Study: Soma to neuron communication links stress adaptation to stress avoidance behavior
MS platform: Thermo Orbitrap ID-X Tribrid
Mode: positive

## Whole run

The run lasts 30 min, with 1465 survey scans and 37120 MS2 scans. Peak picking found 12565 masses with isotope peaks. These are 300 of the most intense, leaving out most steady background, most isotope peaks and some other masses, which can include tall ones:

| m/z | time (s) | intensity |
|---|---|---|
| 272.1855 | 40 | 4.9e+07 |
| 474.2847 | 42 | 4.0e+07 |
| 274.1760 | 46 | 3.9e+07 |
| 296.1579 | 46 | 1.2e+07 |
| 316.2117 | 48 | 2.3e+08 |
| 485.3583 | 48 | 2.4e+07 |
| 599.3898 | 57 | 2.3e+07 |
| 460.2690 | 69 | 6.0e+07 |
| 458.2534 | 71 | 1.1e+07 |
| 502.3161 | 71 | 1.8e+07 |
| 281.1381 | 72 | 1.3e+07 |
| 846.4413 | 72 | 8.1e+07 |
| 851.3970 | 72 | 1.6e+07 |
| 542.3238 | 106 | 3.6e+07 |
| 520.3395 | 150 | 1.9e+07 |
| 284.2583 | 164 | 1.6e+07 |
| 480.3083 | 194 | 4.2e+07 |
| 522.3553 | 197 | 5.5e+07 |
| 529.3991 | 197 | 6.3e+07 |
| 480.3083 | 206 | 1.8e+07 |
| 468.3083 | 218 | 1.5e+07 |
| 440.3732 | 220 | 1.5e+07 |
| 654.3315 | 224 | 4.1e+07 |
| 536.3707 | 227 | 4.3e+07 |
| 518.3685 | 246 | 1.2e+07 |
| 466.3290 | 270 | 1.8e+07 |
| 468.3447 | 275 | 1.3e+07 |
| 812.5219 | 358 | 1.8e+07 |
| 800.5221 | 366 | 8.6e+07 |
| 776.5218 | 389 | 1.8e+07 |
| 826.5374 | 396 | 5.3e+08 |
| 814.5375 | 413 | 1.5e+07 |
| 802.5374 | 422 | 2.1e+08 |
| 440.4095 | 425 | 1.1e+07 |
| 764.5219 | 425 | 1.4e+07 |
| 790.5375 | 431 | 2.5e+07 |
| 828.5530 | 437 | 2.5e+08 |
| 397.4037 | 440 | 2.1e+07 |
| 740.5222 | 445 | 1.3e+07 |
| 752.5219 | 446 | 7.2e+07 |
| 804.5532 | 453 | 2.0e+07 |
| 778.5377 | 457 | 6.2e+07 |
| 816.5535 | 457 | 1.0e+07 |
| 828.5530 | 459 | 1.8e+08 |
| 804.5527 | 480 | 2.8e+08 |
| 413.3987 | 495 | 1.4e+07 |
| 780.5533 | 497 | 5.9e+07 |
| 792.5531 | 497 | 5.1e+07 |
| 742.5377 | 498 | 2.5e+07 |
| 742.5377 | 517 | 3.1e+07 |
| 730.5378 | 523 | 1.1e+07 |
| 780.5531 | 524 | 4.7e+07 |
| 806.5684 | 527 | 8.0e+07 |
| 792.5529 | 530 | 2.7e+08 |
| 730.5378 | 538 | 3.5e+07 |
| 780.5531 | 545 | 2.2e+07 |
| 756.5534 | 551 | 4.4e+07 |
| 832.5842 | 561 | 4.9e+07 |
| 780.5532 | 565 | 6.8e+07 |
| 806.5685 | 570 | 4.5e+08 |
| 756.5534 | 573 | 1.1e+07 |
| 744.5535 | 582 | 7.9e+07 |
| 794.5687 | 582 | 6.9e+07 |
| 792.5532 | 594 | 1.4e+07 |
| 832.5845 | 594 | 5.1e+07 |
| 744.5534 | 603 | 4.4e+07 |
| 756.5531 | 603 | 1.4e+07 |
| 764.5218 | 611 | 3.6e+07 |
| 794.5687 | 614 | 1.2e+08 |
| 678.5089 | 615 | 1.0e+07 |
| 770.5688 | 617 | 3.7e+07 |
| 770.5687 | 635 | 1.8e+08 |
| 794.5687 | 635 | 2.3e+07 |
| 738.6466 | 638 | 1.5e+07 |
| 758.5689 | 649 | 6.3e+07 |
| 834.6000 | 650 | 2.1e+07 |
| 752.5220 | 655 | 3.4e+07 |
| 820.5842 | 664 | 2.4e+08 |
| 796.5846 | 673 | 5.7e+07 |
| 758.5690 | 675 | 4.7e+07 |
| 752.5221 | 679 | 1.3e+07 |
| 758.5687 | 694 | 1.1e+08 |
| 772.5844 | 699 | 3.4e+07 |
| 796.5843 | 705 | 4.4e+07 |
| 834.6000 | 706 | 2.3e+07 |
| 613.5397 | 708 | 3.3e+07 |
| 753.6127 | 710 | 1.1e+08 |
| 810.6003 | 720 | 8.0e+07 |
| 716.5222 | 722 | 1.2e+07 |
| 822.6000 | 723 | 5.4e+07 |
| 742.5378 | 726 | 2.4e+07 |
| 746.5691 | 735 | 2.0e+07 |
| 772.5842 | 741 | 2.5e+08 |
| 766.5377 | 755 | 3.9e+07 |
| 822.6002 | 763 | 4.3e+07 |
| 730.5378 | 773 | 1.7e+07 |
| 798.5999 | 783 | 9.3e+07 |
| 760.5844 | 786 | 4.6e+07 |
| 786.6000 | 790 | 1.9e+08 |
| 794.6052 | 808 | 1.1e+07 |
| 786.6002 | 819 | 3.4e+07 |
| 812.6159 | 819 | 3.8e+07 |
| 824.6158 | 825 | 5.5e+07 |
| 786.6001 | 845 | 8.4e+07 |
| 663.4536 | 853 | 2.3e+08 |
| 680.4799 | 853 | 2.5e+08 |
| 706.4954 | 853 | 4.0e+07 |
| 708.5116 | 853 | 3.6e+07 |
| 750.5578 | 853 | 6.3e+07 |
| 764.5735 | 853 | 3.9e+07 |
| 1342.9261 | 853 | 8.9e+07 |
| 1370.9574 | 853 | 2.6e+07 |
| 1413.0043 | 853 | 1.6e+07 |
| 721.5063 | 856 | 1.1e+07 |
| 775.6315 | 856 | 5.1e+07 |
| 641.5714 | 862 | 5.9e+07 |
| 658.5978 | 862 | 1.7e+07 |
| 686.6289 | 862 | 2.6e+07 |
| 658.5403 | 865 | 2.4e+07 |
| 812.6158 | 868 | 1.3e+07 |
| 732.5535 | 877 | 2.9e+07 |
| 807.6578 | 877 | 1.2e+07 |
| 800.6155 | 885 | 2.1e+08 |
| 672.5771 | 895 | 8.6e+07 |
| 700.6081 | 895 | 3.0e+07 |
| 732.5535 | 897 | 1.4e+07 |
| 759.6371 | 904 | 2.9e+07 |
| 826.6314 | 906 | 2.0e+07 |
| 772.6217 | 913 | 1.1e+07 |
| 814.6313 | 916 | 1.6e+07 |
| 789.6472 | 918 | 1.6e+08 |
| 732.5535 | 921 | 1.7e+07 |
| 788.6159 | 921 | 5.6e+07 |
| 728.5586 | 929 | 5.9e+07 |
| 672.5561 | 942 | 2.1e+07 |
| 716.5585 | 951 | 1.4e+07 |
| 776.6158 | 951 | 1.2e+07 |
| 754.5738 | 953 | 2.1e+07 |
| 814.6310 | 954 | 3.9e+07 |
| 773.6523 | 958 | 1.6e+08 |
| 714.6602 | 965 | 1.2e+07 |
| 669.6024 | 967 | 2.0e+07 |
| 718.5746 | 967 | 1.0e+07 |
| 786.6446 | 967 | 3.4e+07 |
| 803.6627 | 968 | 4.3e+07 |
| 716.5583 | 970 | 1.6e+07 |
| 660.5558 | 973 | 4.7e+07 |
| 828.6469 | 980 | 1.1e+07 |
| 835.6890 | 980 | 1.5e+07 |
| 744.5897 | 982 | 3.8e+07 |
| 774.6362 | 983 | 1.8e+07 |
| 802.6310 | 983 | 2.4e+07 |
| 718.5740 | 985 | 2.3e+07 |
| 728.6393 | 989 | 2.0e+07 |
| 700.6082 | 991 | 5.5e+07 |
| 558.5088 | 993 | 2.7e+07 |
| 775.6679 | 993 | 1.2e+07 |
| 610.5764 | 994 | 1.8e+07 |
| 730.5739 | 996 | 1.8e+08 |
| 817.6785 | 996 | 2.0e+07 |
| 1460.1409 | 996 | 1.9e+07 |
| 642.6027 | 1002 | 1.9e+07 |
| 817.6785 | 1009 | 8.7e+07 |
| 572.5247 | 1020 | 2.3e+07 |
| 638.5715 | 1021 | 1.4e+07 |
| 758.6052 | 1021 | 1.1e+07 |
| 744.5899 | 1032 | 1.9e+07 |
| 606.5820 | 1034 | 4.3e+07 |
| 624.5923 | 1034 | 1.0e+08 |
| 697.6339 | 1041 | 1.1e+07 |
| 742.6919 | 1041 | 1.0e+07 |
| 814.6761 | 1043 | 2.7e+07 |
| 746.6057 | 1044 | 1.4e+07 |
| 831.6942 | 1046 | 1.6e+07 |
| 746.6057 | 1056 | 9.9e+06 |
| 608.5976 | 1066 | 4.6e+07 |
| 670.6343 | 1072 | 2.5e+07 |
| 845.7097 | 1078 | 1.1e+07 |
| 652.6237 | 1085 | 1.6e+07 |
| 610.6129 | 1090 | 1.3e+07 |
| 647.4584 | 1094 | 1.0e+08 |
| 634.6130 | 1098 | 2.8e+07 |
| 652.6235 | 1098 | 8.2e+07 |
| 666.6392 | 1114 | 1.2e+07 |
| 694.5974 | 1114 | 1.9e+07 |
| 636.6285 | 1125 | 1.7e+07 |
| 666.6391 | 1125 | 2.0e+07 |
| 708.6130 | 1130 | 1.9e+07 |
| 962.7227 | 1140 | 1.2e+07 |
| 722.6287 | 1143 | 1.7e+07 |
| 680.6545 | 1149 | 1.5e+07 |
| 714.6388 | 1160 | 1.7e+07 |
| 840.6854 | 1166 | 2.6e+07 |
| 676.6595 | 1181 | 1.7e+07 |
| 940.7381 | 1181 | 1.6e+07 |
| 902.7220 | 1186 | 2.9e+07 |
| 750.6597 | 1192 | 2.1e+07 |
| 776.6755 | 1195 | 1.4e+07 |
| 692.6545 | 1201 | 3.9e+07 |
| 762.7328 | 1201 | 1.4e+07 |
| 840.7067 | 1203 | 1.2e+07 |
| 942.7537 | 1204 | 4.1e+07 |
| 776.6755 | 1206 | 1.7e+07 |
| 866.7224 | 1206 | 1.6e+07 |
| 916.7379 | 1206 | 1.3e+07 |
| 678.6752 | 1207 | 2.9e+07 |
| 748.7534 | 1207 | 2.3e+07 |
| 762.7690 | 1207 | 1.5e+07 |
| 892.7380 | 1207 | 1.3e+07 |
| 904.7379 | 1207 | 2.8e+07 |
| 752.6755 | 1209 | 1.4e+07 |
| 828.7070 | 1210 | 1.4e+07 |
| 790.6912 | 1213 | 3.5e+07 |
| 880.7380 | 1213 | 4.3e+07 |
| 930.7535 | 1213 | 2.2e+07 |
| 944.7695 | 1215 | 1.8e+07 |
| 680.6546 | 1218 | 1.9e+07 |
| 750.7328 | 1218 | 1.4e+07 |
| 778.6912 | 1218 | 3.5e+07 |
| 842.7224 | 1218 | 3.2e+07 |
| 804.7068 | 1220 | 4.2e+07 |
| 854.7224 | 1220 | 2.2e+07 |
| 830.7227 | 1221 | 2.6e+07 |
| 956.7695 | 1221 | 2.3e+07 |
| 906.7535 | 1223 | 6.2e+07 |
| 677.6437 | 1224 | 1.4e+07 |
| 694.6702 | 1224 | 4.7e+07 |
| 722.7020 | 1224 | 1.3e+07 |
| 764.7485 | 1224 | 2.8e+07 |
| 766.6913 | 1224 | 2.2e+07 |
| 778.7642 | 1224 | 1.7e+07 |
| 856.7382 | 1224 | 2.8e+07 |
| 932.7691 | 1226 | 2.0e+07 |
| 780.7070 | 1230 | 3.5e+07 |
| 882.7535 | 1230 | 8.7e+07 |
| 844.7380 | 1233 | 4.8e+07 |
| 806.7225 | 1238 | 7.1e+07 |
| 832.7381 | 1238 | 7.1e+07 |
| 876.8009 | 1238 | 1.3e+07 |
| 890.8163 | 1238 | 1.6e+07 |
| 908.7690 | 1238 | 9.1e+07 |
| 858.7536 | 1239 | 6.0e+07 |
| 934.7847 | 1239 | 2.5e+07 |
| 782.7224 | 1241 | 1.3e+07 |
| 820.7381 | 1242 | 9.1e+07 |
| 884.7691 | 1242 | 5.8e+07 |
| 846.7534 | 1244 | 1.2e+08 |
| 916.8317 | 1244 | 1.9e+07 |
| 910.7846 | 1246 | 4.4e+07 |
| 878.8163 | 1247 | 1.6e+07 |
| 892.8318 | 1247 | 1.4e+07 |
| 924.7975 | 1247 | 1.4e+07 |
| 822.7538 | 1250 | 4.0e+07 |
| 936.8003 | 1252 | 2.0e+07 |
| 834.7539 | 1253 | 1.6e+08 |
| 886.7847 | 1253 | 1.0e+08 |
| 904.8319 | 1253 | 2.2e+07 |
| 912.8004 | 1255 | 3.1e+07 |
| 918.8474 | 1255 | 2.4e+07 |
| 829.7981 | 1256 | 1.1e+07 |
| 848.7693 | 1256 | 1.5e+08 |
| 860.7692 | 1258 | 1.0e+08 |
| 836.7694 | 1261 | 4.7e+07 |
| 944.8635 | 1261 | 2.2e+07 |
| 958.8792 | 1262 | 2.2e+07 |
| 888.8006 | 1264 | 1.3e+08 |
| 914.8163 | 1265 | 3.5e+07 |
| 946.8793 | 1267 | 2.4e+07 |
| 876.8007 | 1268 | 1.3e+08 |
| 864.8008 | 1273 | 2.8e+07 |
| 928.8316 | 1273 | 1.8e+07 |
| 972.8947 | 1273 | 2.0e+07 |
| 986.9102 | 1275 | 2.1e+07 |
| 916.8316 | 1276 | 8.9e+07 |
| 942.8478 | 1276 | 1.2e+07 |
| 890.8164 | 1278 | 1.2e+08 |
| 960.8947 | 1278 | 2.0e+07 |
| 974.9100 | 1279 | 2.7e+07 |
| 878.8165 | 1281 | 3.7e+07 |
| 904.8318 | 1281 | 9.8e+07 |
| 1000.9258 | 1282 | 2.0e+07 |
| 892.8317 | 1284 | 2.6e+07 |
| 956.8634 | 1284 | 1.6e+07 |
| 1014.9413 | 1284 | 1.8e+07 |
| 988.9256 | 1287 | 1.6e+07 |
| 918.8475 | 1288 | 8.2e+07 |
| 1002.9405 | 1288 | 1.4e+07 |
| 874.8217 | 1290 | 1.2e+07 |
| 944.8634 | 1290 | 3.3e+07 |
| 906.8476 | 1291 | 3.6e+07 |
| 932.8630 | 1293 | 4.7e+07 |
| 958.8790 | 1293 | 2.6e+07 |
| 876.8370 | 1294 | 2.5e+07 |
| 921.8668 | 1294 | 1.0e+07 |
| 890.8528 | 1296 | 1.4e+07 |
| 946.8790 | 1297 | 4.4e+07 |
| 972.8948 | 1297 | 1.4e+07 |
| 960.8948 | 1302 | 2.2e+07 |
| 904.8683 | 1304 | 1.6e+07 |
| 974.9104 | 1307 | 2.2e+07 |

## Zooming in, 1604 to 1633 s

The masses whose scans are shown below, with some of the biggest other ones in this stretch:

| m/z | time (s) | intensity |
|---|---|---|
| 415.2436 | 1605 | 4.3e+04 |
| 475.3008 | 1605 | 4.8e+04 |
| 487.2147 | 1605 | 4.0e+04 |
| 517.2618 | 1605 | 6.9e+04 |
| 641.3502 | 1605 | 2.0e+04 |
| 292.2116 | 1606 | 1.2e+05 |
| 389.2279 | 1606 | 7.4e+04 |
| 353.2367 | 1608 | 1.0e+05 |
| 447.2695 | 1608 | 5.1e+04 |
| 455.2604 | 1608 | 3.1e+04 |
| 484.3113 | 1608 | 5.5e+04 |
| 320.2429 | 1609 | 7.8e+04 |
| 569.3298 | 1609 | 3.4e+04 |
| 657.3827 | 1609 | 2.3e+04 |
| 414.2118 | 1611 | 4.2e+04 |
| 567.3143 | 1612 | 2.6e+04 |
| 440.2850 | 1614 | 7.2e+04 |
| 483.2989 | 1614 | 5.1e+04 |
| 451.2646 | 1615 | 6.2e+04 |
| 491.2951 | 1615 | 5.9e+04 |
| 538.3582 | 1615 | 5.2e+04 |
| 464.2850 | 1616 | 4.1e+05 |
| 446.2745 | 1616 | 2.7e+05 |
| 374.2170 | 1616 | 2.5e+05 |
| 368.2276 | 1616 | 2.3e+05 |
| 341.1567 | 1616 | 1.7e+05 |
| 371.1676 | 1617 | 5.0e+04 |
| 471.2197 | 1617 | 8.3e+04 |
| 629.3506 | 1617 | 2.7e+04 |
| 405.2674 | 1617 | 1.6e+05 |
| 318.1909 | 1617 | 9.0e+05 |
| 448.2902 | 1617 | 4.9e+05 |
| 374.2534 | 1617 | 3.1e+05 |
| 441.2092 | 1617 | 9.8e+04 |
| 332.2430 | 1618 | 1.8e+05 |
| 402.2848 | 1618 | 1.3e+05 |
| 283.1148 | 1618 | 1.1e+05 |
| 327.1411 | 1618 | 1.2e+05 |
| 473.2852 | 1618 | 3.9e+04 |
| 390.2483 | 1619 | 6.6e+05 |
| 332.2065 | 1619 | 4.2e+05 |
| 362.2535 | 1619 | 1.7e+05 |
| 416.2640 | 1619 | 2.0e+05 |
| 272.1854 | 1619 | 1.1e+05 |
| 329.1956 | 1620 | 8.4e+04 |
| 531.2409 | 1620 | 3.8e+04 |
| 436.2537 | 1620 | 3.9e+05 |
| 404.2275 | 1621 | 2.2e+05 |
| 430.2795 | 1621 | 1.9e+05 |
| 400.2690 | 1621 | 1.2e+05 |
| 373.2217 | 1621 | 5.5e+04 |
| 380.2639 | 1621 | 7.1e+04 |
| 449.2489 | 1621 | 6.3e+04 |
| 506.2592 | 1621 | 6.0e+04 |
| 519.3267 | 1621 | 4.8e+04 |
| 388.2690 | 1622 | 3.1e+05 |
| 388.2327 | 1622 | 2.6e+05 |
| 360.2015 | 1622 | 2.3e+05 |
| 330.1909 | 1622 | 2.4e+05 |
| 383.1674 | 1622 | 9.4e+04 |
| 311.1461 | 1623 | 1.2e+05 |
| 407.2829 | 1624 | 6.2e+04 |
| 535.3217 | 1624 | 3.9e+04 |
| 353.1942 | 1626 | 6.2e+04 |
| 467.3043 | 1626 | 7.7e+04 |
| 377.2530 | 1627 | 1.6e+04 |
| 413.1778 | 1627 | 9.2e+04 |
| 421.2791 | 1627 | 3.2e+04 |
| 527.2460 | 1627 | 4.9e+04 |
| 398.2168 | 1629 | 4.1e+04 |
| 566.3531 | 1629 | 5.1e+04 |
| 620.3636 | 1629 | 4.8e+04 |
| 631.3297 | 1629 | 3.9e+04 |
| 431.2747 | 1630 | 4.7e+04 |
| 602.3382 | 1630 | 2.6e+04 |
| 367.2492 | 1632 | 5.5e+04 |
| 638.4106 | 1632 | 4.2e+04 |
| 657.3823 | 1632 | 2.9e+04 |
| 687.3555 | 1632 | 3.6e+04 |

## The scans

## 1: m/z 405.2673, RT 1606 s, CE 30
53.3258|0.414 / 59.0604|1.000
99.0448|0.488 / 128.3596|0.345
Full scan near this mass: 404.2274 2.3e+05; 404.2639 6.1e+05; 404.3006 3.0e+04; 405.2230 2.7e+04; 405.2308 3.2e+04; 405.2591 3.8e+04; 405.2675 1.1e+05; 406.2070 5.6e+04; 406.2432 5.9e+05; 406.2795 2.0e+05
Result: Best ion formula, uncertain: C20H38NO7+. The selected precursor is its M+1 isotope peak. The spectrum may be mixed.

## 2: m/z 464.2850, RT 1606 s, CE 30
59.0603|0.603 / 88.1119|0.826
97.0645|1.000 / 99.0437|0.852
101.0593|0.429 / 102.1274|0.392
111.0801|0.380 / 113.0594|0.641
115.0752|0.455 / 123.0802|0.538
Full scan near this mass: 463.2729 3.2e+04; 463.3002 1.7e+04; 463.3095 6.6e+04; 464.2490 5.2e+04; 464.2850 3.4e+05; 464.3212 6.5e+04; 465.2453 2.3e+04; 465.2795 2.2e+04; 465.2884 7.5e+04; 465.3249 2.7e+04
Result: Best ion formula, uncertain: C22H42NO9+.
Peak formulas, by exact mass: m/z 123.0802 C8H11O+ | m/z 115.0752 C6H11O2+ | m/z 113.0594 C6H9O2+ | m/z 111.0801 C7H11O+ | m/z 101.0593 C5H9O2+ | m/z 99.0437 C5H7O2+ | m/z 97.0645 C6H9O+

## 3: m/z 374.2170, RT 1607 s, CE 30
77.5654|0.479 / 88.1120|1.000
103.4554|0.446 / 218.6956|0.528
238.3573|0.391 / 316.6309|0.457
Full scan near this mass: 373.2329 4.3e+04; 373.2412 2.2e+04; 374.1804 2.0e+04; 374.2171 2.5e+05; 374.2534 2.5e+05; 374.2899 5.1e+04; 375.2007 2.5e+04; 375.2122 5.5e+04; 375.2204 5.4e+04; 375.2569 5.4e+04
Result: Best ion formula, uncertain: C18H32NO7+. A better scan would help confirm this. Some main peaks are unassigned, so the spectrum may be mixed. The spectrum may be mixed.

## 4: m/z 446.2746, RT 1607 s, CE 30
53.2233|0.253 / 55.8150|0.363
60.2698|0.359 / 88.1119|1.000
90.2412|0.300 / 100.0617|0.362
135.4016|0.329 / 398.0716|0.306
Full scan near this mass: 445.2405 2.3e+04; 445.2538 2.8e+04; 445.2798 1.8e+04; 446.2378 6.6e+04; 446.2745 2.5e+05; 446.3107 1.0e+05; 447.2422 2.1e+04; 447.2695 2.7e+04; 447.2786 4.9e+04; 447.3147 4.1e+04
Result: Best ion formula, uncertain: C22H40NO8+. This ion alone may not settle the call. Some main peaks are unassigned, so the spectrum may be mixed.

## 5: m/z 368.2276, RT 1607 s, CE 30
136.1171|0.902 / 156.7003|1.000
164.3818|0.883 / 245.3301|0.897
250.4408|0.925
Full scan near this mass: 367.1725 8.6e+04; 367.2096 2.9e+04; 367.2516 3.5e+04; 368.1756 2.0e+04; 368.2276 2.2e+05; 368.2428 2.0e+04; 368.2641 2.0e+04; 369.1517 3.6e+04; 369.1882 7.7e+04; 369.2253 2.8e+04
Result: Best ion formula, uncertain: C16H34NO8+. This ion alone may not settle the call. Some main peaks are unassigned, so the spectrum may be mixed.

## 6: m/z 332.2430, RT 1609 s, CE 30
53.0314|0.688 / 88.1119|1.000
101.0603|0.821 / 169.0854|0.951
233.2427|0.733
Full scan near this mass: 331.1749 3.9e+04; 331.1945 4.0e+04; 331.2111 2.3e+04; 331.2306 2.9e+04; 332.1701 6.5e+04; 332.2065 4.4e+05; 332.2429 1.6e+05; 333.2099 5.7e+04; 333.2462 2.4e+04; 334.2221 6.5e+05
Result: The ion is C17H34NO5+.
Peak formulas, by exact mass: m/z 169.0854 C9H13O3+ | m/z 101.0603 C5H9O2+ | m/z 88.1119 C5H14N+

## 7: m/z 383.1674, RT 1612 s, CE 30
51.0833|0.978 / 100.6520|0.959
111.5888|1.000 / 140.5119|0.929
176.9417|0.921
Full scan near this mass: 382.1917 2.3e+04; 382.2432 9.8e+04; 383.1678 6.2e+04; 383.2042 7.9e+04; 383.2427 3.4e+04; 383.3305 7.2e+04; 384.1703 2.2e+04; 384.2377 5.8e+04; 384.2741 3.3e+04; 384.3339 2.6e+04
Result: Best ion formula, uncertain: C17H28NaO8+. This ion alone may not settle the call. Some main peaks are unassigned, so the spectrum may be mixed. The spectrum may be mixed.

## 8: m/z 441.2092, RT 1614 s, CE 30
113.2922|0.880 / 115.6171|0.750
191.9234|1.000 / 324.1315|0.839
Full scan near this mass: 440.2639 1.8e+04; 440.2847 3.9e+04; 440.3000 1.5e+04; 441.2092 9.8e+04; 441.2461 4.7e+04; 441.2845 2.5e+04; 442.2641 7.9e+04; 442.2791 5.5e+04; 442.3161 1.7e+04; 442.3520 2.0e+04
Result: Best ion formula, uncertain: C20H34NaO9+. This ion alone may not settle the call. Some main peaks are unassigned, so the spectrum may be mixed.

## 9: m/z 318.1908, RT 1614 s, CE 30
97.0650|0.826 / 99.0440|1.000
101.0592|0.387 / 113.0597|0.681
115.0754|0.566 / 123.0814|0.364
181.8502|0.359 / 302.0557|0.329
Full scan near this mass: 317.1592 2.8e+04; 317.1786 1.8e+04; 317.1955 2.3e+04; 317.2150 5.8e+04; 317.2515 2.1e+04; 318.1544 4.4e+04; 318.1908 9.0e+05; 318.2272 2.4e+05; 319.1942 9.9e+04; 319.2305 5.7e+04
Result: Best ion formula, uncertain: C15H28NO6+.
Peak formulas, by exact mass: m/z 115.0754 C6H11O2+ | m/z 113.0597 C6H9O2+ | m/z 101.0592 C5H9O2+ | m/z 99.0440 C5H7O2+ | m/z 97.0650 C6H9O+

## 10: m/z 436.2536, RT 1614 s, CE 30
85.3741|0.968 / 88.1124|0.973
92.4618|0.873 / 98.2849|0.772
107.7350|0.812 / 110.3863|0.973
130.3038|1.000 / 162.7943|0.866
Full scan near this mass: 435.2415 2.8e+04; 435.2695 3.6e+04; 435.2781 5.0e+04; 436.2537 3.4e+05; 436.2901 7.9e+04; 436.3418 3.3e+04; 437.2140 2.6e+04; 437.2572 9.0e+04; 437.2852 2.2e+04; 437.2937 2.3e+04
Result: Best ion formula, uncertain: C20H38NO9+. A better scan would help confirm this. Some main peaks are unassigned, so the spectrum may be mixed.

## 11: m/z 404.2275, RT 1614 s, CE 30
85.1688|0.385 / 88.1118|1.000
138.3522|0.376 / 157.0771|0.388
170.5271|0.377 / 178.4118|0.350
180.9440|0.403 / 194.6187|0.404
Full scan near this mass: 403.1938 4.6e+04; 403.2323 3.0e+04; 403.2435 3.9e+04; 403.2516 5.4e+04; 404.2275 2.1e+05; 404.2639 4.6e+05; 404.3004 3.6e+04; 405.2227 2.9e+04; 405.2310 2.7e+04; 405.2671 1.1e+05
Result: Best ion formula, uncertain: C19H34NO8+. This ion alone may not settle the call. Some main peaks are unassigned, so the spectrum may be mixed. The spectrum may be mixed.

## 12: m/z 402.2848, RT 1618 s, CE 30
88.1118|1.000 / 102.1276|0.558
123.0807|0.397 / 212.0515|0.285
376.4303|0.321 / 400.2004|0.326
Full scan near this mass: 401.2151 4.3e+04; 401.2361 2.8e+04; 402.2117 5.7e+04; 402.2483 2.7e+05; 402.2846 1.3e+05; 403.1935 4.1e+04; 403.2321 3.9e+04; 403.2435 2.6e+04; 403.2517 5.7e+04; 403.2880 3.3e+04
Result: Best ion formula, uncertain: C21H40NO6+. The spectrum may be mixed.
Peak formulas, by exact mass: m/z 123.0807 C8H11O+ | m/z 102.1276 C6H16N+ | m/z 88.1118 C5H14N+

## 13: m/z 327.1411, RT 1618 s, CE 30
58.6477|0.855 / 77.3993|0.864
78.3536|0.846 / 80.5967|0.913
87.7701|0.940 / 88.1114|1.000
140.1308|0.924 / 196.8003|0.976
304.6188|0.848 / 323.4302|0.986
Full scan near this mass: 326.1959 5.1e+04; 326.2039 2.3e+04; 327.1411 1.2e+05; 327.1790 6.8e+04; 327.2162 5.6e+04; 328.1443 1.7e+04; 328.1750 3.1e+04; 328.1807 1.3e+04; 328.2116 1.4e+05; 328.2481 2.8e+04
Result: Best ion formula, uncertain: C14H24NaO7+. This ion alone may not settle the call. Some main peaks are unassigned, so the spectrum may be mixed. The spectrum may be mixed.

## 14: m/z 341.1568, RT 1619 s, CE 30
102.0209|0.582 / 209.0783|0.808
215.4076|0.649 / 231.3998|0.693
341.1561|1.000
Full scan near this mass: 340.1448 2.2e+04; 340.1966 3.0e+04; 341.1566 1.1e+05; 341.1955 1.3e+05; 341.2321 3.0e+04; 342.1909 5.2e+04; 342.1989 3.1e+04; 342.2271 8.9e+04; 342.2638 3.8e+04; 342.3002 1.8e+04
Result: The ion is C15H26NaO7+. This ion alone may not settle the call. Some main peaks are unassigned, so the spectrum may be mixed. The spectrum may be mixed.

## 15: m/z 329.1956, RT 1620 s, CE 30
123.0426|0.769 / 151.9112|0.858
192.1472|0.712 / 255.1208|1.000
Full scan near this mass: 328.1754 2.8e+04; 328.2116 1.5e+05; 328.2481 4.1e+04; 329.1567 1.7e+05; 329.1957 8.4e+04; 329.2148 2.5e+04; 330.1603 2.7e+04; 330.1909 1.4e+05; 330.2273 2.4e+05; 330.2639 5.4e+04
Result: Best ion formula, uncertain: C17H29O6+. This ion alone may not settle the call. The spectrum may be mixed.

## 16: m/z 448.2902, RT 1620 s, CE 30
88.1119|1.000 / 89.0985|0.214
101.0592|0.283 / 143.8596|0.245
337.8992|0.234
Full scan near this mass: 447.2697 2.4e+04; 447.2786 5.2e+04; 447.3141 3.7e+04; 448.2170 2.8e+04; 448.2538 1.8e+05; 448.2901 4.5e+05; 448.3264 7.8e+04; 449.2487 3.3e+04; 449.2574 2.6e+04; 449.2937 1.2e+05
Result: The ion is C22H42NO8+. A better scan would help confirm this.
Peak formulas, by exact mass: m/z 101.0592 C5H9O2+

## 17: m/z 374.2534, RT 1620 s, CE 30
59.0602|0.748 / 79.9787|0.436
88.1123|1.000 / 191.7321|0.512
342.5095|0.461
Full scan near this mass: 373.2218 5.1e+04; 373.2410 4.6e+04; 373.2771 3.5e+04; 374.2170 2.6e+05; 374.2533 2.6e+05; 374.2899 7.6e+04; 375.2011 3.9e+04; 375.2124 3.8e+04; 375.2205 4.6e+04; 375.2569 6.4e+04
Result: Best ion formula, uncertain: C19H36NO6+. A better scan would help confirm this. Some main peaks are unassigned, so the spectrum may be mixed. The spectrum may be mixed.

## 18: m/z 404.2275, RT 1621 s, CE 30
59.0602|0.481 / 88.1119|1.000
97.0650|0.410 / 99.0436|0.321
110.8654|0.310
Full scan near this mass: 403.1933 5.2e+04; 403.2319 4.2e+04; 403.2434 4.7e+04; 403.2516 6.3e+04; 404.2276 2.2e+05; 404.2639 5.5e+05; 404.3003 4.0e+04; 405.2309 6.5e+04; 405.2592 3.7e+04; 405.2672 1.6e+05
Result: Best ion formula, uncertain: C19H34NO8+. This ion alone may not settle the call. The spectrum may be mixed.
Peak formulas, by exact mass: m/z 99.0436 C5H7O2+ | m/z 97.0650 C6H9O+ | m/z 88.1119 C5H14N+

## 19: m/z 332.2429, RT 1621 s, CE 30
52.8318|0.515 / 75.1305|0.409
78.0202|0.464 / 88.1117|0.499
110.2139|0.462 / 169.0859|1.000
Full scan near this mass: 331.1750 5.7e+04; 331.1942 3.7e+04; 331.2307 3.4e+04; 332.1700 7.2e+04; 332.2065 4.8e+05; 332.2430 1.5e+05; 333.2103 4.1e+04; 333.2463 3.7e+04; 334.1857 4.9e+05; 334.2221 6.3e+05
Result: Best ion formula, uncertain: C17H34NO5+. A better scan would help confirm this. Some main peaks are unassigned, so the spectrum may be mixed. The spectrum may be mixed.

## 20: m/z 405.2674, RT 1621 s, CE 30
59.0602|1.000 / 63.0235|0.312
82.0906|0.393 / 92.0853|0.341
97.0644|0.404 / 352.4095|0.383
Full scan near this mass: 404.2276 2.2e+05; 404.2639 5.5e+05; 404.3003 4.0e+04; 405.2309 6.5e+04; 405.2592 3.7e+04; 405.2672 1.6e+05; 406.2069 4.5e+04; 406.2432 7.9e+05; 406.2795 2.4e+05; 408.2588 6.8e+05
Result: Best ion formula, uncertain: C20H38NO7+. The selected precursor is its M+1 isotope peak.

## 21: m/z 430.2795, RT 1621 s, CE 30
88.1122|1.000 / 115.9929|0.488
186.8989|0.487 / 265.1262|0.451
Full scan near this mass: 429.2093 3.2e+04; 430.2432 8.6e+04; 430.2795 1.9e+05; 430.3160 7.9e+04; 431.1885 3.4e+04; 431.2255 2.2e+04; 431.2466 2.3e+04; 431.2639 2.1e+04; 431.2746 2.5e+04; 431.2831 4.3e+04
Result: Best ion formula, uncertain: C22H40NO7+. A better scan would help confirm this.

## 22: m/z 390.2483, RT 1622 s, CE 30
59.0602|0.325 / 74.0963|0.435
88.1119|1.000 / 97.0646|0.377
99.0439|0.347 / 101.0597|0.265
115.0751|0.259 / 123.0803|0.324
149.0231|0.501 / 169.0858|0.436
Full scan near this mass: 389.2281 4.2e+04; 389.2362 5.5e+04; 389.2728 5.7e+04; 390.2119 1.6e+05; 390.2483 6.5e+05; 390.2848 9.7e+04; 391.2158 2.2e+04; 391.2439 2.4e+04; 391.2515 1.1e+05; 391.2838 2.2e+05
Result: Best ion formula, uncertain: C19H36NO7+. A better scan would help confirm this.
Peak formulas, by exact mass: m/z 169.0858 C9H13O3+ | m/z 149.0231 C8H5O3+ | m/z 123.0803 C8H11O+ | m/z 115.0751 C6H11O2+ | m/z 101.0597 C5H9O2+ | m/z 99.0439 C5H7O2+ | m/z 97.0646 C6H9O+ | m/z 88.1119 C5H14N+ | m/z 74.0963 C4H12N+

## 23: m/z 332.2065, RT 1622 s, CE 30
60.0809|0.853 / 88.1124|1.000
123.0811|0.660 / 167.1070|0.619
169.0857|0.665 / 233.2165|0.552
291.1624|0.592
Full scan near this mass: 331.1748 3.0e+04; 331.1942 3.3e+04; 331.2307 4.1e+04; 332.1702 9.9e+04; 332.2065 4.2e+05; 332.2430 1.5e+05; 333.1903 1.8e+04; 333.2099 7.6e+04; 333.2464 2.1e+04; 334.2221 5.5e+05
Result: Best ion formula, uncertain: C16H30NO6+. A better scan would help confirm this.
Peak formulas, by exact mass: m/z 169.0857 C9H13O3+ | m/z 167.1070 C10H15O2+ | m/z 123.0811 C8H11O+ | m/z 88.1124 C5H14N+ | m/z 60.0809 C3H10N+

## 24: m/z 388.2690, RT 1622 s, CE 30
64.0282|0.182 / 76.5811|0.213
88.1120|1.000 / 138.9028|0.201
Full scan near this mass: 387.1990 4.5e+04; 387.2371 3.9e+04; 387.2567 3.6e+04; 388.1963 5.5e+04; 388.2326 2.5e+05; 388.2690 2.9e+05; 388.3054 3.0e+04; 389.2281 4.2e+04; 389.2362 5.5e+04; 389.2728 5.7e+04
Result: Best ion formula, uncertain: C20H38NO6+. The spectrum may be mixed.
Peak formulas, by exact mass: m/z 88.1120 C5H14N+
Candidates for C20H34O6 [M+NH4]+, with the chance of each: TXB2, CCCCCC(O)C=CC1OC(O)CC(O)C1CC=CCCCC(=O)O (0.14) | none of these (0.86)

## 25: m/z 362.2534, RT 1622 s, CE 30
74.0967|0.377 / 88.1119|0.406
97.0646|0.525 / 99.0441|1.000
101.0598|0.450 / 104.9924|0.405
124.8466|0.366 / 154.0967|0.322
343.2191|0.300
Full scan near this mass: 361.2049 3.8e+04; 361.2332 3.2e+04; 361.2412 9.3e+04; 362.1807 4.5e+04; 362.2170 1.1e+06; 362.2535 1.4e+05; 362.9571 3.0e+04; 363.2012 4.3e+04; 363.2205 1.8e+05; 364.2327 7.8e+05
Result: Best ion formula, uncertain: C18H36NO6+. The spectrum may be mixed.
Peak formulas, by exact mass: m/z 101.0598 C5H9O2+ | m/z 99.0441 C5H7O2+ | m/z 97.0646 C6H9O+ | m/z 88.1119 C5H14N+ | m/z 74.0967 C4H12N+

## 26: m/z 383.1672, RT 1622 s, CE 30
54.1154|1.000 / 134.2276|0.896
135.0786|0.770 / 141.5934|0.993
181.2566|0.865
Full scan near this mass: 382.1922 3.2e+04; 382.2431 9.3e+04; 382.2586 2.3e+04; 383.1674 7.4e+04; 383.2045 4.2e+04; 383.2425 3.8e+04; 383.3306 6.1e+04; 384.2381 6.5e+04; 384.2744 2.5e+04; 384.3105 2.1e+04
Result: The ion is C17H28NaO8+. This ion alone may not settle the call. Some main peaks are unassigned, so the spectrum may be mixed. The spectrum may be mixed.

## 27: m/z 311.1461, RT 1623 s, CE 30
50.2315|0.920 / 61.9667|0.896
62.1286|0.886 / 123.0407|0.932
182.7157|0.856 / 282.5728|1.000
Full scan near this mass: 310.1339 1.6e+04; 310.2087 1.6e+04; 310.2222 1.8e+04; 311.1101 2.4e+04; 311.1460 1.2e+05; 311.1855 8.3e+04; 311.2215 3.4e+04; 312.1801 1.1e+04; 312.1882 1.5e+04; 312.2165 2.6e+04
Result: Best ion formula, uncertain: C14H24NaO6+. This ion alone may not settle the call. Some main peaks are unassigned, so the spectrum may be mixed. The spectrum may be mixed.

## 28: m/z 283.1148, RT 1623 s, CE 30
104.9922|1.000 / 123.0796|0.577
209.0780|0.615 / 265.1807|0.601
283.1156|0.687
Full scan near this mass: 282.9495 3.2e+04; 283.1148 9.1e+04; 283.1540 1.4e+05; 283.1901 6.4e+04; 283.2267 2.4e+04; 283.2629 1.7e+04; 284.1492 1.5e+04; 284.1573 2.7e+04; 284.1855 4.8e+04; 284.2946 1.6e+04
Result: Best ion formula, uncertain: C12H20NaO6+. This ion alone may not settle the call. The spectrum may be mixed.

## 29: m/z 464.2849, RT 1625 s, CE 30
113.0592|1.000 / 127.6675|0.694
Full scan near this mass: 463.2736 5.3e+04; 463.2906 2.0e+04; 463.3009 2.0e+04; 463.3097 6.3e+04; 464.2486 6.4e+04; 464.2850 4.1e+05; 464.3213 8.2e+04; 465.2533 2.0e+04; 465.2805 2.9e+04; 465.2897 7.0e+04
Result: C22H42NO9+; most likely C22H38O9 as [M+NH4]+. No structure assigned. A better scan would help confirm this.
Peak formulas, by exact mass: m/z 113.0592 C6H9O2+

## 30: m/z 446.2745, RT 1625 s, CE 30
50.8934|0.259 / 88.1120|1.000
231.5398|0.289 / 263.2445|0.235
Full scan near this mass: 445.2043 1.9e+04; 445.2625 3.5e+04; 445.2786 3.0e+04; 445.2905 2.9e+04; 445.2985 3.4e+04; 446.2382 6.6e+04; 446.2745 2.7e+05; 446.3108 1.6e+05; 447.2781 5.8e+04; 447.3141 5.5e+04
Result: Best ion formula, uncertain: C22H40NO8+. This ion alone may not settle the call.
Peak formulas, by exact mass: m/z 88.1120 C5H14N+

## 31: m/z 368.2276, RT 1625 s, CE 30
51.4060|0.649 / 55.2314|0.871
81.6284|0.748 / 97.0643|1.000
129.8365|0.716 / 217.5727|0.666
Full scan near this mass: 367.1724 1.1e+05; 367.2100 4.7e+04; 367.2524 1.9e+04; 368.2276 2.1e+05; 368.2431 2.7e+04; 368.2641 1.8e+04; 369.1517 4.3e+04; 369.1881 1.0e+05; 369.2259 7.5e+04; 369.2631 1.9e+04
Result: Best ion formula, uncertain: C16H34NO8+. This ion alone may not settle the call. Some main peaks are unassigned, so the spectrum may be mixed.

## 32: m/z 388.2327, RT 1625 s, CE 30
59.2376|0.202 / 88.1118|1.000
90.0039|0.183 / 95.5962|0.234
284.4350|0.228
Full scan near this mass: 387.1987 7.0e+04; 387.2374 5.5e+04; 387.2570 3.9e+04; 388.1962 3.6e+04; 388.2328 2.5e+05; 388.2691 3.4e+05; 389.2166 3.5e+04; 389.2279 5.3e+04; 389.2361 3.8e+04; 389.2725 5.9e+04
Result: Best ion formula, uncertain: C19H34NO7+. A better scan would help confirm this. The spectrum may be mixed.
Peak formulas, by exact mass: m/z 88.1118 C5H14N+

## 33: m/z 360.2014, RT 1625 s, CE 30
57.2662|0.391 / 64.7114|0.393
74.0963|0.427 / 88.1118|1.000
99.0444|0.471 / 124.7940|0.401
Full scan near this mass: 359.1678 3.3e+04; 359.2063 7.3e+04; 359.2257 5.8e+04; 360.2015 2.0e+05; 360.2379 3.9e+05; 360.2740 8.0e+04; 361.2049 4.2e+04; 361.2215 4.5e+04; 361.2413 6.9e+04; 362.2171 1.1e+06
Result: Best ion formula, uncertain: C17H30NO7+. The spectrum may be mixed.
Peak formulas, by exact mass: m/z 99.0444 C5H7O2+ | m/z 88.1118 C5H14N+ | m/z 74.0963 C4H12N+

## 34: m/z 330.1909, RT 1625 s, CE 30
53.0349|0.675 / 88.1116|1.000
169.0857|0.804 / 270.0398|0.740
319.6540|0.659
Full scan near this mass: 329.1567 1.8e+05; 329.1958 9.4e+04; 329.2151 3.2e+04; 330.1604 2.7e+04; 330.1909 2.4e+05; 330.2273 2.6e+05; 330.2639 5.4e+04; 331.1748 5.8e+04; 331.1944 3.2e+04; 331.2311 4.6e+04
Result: Best ion formula, uncertain: C16H28NO6+. Some main peaks are unassigned, so the spectrum may be mixed. The spectrum may be mixed.

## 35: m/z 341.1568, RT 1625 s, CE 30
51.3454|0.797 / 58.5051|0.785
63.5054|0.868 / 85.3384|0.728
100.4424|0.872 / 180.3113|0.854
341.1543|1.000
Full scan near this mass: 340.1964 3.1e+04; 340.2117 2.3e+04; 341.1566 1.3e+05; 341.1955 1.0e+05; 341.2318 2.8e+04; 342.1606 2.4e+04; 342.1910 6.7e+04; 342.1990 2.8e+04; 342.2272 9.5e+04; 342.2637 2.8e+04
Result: The ion is C15H26NaO7+. This ion alone may not settle the call. Some main peaks are unassigned, so the spectrum may be mixed. The spectrum may be mixed.

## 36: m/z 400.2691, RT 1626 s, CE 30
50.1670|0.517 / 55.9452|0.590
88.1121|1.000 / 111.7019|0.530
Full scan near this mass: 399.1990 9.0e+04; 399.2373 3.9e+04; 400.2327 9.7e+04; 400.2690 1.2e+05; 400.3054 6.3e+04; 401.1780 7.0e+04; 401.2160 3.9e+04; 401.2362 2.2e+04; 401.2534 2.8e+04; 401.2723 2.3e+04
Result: The ion is C21H38NO6+. A better scan would help confirm this. Some main peaks are unassigned, so the spectrum may be mixed. The spectrum may be mixed.

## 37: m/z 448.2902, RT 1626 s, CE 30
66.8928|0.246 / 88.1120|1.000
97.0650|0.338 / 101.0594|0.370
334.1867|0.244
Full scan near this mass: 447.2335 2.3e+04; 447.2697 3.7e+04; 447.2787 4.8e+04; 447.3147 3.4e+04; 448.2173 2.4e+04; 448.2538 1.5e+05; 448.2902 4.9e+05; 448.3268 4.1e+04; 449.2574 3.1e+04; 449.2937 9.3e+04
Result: Best ion formula, uncertain: C22H42NO8+. This ion alone may not settle the call.
Peak formulas, by exact mass: m/z 101.0594 C5H9O2+ | m/z 97.0650 C6H9O+ | m/z 88.1120 C5H14N+

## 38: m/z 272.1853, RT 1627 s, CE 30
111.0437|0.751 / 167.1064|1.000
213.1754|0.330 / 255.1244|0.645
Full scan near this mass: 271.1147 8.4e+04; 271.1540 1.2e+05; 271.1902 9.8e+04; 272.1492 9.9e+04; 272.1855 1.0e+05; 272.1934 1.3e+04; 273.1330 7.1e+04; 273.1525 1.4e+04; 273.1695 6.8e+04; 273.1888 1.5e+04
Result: Best ion formula, uncertain: C14H26NO4+. A better scan would help confirm this. The spectrum may be mixed.
Peak formulas, by exact mass: m/z 167.1064 C10H15O2+ | m/z 111.0437 C6H7O2+

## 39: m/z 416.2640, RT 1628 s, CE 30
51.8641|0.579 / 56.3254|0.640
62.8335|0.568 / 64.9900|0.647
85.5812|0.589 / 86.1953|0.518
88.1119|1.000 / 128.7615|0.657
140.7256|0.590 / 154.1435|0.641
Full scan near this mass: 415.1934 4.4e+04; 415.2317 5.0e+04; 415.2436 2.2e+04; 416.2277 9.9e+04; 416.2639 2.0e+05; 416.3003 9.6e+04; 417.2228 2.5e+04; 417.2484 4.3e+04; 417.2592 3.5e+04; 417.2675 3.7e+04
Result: Best ion formula, uncertain: C21H38NO7+. A better scan would help confirm this. Some main peaks are unassigned, so the spectrum may be mixed. The spectrum may be mixed.

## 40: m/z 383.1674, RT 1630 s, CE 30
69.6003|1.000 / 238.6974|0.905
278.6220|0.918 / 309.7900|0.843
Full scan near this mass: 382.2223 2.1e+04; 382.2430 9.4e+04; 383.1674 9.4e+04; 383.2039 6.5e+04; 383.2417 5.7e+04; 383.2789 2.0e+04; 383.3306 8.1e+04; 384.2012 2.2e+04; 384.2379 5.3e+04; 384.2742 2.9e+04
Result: The ion is C17H28NaO8+. This ion alone may not settle the call. Some main peaks are unassigned, so the spectrum may be mixed. The spectrum may be mixed.

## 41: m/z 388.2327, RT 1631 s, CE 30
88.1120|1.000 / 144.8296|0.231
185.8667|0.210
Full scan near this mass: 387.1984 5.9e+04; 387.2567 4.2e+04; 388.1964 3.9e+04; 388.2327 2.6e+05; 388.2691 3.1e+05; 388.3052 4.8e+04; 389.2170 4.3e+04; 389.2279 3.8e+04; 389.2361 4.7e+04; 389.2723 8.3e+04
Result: Best ion formula, uncertain: C19H34NO7+. A better scan would help confirm this. The spectrum may be mixed.
Peak formulas, by exact mass: m/z 88.1120 C5H14N+

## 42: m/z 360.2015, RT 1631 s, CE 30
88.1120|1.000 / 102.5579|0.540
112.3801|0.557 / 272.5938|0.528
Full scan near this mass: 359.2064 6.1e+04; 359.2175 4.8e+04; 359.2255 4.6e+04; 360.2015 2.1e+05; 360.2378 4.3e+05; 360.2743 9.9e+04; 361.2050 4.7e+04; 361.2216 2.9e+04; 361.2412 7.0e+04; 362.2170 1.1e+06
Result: Best ion formula, uncertain: C17H30NO7+. A better scan would help confirm this. Some main peaks are unassigned, so the spectrum may be mixed. The spectrum may be mixed.

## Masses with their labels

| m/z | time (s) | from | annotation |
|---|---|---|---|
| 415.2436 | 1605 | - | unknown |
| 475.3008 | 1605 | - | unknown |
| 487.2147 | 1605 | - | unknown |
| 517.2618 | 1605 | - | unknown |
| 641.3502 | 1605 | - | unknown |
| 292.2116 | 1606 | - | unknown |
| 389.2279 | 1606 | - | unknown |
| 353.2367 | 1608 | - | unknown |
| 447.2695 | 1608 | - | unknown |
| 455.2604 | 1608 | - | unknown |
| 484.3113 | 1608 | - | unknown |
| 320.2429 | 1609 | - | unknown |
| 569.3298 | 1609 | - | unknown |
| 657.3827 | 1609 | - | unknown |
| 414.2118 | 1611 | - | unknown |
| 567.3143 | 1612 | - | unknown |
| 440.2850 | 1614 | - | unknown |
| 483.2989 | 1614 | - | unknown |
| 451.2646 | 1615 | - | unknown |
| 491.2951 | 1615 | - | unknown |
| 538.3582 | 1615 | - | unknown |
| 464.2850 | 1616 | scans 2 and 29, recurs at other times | probably C22H38O9 [M+NH4]+ (perhaps background, or a peak's tail) |
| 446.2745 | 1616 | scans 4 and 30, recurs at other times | tentatively C22H40NO8+ (the spectrum may be mixed) (perhaps background, or a peak's tail) |
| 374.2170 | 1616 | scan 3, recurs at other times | tentatively C18H32NO7+ (the spectrum may be mixed) (perhaps background, or a peak's tail) |
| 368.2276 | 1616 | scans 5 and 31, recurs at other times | tentatively C16H34NO8+ (the spectrum may be mixed) (perhaps background, or a peak's tail) |
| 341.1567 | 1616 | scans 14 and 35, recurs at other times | probably C15H26NaO7+ (the spectrum may be mixed) (perhaps background, or a peak's tail) |
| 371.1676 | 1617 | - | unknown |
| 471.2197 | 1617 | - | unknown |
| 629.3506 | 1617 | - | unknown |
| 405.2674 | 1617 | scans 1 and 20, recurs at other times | perhaps an isotope peak of C20H38NO7+ (perhaps background, or a peak's tail) |
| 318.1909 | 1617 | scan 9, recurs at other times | tentatively C15H28NO6+ (perhaps background, or a peak's tail) |
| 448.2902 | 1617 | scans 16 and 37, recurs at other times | probably C22H42NO8+ (perhaps background, or a peak's tail) |
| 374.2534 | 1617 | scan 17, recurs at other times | tentatively C19H36NO6+ (the spectrum may be mixed) (perhaps background, or a peak's tail) |
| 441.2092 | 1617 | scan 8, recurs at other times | tentatively C20H34NaO9+ (the spectrum may be mixed) (perhaps background, or a peak's tail) |
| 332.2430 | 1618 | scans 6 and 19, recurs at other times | C17H34NO5+ (perhaps background, or a peak's tail) |
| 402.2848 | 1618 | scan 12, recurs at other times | tentatively C21H40NO6+ (the spectrum may be mixed) (perhaps background, or a peak's tail) |
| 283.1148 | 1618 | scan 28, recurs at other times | tentatively C12H20NaO6+ (the spectrum may be mixed) (perhaps background, or a peak's tail) |
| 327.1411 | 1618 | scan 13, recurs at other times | tentatively C14H24NaO7+ (the spectrum may be mixed) (perhaps background, or a peak's tail) |
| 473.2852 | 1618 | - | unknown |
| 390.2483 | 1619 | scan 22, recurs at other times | tentatively C19H36NO7+ (perhaps background, or a peak's tail) |
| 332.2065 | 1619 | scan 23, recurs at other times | tentatively C16H30NO6+ (perhaps background, or a peak's tail) |
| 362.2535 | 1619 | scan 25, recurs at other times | tentatively C18H36NO6+ (the spectrum may be mixed) (perhaps background, or a peak's tail) |
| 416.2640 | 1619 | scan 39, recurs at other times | tentatively C21H38NO7+ (the spectrum may be mixed) (perhaps background, or a peak's tail) |
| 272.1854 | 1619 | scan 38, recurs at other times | tentatively C14H26NO4+ (the spectrum may be mixed) (perhaps background, or a peak's tail) |
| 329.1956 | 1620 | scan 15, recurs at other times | tentatively C17H29O6+ (the spectrum may be mixed) (perhaps background, or a peak's tail) |
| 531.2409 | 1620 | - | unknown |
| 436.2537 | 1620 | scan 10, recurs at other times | tentatively C20H38NO9+ (the spectrum may be mixed) (perhaps background, or a peak's tail) |
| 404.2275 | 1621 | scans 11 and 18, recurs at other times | tentatively C19H34NO8+ (the spectrum may be mixed) (perhaps background, or a peak's tail) |
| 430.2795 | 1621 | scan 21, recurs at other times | tentatively C22H40NO7+ (perhaps background, or a peak's tail) |
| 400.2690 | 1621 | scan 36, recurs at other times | probably C21H38NO6+ (the spectrum may be mixed) (perhaps background, or a peak's tail) |
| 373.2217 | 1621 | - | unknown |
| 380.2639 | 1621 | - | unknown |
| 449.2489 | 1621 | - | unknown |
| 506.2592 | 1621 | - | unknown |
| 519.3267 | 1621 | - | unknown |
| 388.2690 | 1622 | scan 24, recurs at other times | tentatively C20H38NO6+ (the spectrum may be mixed) (perhaps background, or a peak's tail) |
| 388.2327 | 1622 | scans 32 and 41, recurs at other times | tentatively C19H34NO7+ (the spectrum may be mixed) (perhaps background, or a peak's tail) |
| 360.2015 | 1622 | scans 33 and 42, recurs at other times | tentatively C17H30NO7+ (the spectrum may be mixed) (perhaps background, or a peak's tail) |
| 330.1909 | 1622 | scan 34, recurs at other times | tentatively C16H28NO6+ (the spectrum may be mixed) (perhaps background, or a peak's tail) |
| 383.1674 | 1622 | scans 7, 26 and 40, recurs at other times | tentatively C17H28NaO8+ (the spectrum may be mixed) (perhaps background, or a peak's tail) |
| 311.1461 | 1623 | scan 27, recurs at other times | tentatively C14H24NaO6+ (the spectrum may be mixed) (perhaps background, or a peak's tail) |
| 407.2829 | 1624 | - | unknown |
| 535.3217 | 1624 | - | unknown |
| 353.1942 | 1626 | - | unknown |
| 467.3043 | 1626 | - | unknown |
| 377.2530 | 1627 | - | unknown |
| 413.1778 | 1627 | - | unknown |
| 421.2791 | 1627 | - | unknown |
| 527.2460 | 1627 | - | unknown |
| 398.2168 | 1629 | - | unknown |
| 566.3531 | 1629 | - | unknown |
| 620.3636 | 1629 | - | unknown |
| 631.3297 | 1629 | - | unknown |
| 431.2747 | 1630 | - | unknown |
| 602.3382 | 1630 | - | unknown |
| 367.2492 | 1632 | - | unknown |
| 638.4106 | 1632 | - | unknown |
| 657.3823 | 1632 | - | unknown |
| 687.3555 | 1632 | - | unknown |